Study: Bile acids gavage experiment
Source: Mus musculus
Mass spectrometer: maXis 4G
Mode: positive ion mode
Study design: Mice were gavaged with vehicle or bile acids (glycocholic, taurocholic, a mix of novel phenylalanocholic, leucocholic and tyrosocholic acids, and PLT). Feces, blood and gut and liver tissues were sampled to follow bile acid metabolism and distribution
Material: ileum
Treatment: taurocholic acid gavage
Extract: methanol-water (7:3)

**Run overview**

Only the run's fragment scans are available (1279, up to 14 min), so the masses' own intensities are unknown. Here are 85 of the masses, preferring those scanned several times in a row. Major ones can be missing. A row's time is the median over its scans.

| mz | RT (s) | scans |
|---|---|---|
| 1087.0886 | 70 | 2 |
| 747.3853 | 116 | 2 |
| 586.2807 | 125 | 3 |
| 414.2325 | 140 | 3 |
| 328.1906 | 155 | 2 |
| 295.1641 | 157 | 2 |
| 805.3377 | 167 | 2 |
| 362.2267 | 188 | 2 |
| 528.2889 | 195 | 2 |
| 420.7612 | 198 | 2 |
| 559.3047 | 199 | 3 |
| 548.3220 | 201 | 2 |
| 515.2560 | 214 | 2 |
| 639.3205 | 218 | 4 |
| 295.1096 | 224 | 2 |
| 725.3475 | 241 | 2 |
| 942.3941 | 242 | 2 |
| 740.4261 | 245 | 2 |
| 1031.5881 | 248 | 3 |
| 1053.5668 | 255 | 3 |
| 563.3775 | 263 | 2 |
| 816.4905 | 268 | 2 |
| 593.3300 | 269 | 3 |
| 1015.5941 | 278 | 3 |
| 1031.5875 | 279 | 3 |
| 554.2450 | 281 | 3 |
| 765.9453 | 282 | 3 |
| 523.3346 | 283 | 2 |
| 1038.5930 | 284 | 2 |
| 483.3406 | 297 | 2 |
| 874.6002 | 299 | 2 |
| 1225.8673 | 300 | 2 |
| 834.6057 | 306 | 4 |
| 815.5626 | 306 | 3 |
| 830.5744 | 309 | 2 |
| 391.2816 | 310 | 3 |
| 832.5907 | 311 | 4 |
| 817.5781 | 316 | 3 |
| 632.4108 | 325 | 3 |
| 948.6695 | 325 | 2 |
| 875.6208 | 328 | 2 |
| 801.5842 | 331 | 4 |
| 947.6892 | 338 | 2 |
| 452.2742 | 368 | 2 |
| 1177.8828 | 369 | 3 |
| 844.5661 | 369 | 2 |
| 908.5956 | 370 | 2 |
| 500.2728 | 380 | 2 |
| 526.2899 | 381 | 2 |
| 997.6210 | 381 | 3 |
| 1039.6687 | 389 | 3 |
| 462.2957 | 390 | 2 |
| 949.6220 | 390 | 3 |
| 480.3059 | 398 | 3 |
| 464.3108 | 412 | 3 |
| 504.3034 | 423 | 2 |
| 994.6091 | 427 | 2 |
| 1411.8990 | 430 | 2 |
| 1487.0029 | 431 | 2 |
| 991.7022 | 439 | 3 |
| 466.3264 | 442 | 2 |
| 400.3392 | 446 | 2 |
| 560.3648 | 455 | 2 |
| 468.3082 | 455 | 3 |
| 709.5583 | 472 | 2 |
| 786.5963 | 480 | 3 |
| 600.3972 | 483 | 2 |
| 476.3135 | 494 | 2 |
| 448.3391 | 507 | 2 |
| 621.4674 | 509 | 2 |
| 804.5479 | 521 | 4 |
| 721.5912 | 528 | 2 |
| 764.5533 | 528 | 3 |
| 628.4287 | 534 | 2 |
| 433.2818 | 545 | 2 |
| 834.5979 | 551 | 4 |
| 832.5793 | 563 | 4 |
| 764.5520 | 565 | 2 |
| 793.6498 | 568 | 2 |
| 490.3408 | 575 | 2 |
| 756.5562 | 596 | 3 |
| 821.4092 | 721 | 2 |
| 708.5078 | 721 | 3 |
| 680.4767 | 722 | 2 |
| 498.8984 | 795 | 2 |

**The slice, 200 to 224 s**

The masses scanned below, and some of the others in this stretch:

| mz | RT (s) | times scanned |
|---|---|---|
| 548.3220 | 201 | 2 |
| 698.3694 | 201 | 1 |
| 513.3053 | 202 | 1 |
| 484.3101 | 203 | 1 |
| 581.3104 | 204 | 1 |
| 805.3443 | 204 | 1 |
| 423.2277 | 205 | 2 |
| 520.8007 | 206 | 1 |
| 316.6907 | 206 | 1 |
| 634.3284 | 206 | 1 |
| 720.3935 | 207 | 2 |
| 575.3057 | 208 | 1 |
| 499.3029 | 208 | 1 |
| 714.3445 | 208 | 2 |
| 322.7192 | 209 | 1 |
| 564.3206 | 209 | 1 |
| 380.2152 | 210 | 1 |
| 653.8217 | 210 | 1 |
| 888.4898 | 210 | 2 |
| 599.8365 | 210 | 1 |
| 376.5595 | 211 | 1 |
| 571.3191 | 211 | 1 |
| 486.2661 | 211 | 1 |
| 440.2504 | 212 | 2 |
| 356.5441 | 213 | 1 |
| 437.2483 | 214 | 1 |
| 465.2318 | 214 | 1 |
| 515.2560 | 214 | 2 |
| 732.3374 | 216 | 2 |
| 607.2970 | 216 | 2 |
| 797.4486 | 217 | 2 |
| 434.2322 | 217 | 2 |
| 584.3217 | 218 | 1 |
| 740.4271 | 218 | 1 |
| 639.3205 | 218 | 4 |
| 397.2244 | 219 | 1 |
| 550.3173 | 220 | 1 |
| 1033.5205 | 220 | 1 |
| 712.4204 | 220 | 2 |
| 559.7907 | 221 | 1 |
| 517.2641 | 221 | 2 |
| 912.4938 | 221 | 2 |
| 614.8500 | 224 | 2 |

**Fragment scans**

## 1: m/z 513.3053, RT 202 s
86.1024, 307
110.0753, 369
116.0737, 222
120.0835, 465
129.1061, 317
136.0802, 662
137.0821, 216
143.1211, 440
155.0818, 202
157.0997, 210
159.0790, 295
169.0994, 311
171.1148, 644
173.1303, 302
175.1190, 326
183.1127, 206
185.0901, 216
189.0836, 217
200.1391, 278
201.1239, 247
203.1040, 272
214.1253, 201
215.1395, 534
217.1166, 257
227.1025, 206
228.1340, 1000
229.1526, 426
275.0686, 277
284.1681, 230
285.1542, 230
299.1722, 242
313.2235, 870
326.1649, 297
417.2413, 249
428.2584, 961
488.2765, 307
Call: Low-mass fragments fit 155.0818 C7H11N2O2+.

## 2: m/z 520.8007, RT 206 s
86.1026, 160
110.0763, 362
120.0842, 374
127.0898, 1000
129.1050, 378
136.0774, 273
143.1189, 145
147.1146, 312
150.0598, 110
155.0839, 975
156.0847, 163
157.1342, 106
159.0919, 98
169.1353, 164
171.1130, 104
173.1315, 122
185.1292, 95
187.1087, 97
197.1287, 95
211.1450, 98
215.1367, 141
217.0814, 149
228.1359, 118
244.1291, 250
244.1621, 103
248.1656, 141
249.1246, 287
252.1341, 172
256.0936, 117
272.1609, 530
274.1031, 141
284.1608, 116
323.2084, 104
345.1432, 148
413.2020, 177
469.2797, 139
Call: Low-mass fragments fit 171.1130 C8H15N2O2+, 159.0919 C10H11N2+, 157.1342 C8H17N2O+.

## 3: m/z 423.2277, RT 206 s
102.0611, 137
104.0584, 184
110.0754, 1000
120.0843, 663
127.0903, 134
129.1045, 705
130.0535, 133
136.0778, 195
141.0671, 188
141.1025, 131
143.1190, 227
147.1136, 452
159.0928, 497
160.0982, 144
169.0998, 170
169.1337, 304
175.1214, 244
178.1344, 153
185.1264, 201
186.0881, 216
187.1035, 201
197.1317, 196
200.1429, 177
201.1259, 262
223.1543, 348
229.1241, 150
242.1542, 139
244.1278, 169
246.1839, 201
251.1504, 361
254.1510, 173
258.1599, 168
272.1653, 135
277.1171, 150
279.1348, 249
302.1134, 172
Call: Low-mass fragments fit 169.1337 C9H17N2O+, 141.1025 C7H13N2O+.

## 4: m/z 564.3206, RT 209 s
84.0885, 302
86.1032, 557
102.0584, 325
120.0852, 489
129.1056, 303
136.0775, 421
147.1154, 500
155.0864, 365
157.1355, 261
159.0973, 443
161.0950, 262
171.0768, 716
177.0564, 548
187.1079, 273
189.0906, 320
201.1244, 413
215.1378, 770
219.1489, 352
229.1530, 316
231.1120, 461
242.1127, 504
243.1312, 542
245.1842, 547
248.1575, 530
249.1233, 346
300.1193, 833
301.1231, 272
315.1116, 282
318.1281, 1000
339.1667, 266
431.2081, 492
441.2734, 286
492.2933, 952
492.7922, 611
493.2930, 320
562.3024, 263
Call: Low-mass fragments fit 171.0768 C7H11N2O3+, 155.0864 C12H11+.

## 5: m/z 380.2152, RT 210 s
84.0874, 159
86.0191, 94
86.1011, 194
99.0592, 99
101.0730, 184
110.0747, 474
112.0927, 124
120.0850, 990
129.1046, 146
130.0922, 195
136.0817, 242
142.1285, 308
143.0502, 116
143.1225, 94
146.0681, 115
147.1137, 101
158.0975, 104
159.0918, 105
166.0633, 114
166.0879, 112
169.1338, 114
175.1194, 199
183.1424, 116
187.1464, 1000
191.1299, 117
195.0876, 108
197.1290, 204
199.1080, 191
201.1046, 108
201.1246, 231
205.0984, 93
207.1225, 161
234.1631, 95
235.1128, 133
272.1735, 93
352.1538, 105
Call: Tentative composition C19H30N3O5+. Much of the strong signal is not assigned to this ion.

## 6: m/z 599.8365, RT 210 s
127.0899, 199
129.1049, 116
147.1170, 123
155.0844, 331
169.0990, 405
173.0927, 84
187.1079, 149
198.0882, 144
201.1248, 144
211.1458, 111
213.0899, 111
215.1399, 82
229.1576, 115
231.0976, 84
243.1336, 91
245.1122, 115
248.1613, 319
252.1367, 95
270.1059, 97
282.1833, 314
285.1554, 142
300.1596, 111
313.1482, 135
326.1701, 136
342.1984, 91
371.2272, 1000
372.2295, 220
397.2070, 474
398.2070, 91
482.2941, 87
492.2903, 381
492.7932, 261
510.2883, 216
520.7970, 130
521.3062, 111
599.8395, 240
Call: Low-mass fragments fit 173.0927 C7H13N2O3+, 147.1170 C11H15+.

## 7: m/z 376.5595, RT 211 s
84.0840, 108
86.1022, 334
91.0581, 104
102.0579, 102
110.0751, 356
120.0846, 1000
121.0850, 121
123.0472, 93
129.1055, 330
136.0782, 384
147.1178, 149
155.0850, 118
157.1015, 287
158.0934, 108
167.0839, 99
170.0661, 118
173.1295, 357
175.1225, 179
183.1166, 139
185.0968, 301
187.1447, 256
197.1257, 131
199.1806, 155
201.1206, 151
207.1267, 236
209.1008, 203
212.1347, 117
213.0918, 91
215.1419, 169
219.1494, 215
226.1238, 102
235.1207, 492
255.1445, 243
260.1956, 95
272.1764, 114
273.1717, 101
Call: Low-mass fragments fit 157.1015 C12H13+, 147.1178 C11H15+.

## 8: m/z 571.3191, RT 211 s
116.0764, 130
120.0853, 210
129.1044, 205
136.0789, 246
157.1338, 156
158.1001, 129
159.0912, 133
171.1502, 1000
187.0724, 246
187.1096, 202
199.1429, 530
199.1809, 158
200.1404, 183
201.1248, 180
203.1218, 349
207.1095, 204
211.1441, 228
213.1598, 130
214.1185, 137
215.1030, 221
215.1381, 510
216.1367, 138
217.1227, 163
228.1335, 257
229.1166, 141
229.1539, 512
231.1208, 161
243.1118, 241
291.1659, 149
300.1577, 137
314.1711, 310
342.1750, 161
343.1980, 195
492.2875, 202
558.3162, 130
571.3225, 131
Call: Low-mass fragments fit 159.0912 C10H11N2+, 157.1338 C8H17N2O+.

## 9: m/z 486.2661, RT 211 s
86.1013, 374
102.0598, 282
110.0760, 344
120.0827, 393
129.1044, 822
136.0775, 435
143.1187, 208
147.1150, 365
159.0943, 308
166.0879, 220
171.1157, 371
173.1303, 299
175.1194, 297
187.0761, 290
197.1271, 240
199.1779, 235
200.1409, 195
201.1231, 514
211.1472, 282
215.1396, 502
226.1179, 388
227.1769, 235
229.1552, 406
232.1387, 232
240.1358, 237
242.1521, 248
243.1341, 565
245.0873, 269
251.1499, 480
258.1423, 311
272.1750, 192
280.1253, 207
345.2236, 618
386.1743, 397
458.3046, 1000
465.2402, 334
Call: Low-mass fragments fit 143.1187 C7H15N2O+.

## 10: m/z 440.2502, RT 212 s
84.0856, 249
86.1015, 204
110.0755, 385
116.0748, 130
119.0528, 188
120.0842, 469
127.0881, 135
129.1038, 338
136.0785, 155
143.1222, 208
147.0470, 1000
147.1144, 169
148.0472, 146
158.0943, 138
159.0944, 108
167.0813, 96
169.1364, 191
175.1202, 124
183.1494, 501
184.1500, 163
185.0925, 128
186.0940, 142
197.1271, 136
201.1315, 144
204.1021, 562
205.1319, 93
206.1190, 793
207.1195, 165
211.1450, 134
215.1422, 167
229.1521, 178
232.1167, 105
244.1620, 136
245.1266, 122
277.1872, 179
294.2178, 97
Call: Ion formula C25H34N3O4+; adduct and structure open. A better scan would help confirm this. Much of the strong signal is not assigned to this ion.

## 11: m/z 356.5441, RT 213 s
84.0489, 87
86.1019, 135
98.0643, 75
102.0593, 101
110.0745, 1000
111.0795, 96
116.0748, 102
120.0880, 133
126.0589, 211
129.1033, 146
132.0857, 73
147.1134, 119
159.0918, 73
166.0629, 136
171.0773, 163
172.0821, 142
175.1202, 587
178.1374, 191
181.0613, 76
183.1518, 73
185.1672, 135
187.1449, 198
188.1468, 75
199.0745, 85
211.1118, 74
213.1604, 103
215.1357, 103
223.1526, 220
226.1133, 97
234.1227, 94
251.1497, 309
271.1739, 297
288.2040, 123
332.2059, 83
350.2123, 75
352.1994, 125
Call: Low-mass fragments fit 147.1134 C6H15N2O2+.

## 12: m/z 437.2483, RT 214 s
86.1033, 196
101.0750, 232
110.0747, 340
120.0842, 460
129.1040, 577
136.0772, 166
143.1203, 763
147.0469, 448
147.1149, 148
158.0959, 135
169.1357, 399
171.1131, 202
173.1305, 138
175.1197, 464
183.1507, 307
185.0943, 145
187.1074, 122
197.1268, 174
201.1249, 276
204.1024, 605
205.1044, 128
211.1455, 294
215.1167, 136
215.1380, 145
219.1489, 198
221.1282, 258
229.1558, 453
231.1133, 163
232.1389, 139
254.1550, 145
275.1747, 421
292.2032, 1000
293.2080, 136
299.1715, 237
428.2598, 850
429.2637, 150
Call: Low-mass fragments fit 171.1131 C8H15N2O2+, 158.0959 C11H12N+.

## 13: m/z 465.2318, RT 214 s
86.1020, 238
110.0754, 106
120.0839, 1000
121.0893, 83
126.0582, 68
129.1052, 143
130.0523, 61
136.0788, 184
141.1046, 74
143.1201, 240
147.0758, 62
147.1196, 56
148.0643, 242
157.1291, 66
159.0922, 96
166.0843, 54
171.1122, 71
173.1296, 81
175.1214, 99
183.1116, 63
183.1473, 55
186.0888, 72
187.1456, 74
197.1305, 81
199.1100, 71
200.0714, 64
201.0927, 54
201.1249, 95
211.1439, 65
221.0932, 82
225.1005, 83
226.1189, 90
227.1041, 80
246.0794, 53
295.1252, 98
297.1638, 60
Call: Tentative composition C22H33N4O7+. Much of the strong signal is not assigned to this ion.

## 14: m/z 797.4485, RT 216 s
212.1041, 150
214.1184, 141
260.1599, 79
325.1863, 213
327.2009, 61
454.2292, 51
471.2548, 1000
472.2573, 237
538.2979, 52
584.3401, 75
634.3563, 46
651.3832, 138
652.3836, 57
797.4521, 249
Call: Likely formula C35H60N10O11 ([M+H]+, ion C35H61N10O11+). (p = 0.71)

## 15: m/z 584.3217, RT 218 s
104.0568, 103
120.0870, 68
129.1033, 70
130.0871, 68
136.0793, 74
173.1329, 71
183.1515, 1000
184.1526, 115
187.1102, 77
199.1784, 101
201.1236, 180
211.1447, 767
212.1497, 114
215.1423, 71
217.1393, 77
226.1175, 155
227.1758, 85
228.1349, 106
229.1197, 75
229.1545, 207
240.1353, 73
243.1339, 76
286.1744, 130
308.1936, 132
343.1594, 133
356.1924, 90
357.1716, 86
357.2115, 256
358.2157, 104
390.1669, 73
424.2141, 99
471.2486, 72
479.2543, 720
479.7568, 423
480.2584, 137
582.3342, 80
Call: Low-mass fragments fit 173.1329 C13H17+, 130.0871 C6H12NO2+.

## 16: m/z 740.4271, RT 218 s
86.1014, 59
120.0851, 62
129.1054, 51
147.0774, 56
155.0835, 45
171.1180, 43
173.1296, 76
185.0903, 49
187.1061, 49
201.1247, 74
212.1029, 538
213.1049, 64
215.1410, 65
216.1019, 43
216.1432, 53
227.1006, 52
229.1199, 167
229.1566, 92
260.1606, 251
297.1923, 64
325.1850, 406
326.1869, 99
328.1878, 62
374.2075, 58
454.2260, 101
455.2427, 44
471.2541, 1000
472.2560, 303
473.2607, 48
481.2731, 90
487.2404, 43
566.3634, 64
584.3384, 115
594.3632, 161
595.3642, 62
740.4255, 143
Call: Likely formula C33H57N9O10 ([M+H]+, ion C33H58N9O10+). (p = 0.84) Likely class: Polypeptides.

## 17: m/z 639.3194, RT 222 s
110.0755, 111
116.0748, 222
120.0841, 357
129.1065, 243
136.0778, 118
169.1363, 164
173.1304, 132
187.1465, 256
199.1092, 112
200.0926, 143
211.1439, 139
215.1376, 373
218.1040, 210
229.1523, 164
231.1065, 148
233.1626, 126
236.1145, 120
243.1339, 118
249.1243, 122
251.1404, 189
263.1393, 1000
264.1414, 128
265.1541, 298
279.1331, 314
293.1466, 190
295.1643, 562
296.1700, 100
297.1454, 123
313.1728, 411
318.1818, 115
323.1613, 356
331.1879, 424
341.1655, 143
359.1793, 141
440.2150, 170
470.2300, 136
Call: Assigned product ions: 331.1879 C15H27N2O6+, 323.1613 C16H23N2O5+, 313.1728 C10H25N4O7+, 263.1393 C14H19N2O3+. Tentative composition C30H47N4O11+. (p = 0.64).
Structure candidates for C30H46N4O11 [M+H]+, most likely first: CC(C)CC(NC(=O)C(NCC(=O)C(O)C(O)C(O)CO)C(C)O)C(=O)NC(Cc1ccccc1)C(=O)N1CCCC1C(=O)O (in silico) 0.14; not listed 0.86

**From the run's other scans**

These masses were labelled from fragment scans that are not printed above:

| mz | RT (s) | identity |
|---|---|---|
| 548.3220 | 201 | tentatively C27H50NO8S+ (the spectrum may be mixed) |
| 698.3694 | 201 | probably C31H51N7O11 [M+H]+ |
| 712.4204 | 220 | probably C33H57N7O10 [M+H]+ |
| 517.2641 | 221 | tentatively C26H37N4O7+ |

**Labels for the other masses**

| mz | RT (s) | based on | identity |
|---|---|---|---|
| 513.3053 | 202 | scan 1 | unknown |
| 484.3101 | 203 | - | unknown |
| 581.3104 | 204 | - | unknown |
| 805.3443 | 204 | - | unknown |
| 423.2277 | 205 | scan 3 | unknown |
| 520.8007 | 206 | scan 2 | unknown |
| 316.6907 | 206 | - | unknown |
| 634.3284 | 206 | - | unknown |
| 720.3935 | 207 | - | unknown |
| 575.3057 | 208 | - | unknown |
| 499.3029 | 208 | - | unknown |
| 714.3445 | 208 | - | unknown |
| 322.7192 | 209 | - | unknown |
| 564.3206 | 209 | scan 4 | unknown |
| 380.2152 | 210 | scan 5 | tentatively C19H30N3O5+ (the spectrum may be mixed) |
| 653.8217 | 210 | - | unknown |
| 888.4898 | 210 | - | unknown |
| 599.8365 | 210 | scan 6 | unknown |
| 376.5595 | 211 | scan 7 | unknown |
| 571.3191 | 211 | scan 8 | unknown |
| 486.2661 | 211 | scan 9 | unknown |
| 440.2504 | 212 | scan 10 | probably C25H34N3O4+ (the spectrum may be mixed) |
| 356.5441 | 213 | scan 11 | unknown |
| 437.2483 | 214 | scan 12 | unknown |
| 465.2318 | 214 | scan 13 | tentatively C22H33N4O7+ (the spectrum may be mixed) |
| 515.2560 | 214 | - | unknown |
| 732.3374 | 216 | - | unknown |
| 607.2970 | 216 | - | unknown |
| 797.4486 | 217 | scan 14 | probably C35H60N10O11 [M+H]+ |
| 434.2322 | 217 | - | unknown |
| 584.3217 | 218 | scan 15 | unknown |
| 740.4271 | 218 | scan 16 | probably C33H57N9O10 [M+H]+ |
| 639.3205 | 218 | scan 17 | tentatively C30H47N4O11+ |
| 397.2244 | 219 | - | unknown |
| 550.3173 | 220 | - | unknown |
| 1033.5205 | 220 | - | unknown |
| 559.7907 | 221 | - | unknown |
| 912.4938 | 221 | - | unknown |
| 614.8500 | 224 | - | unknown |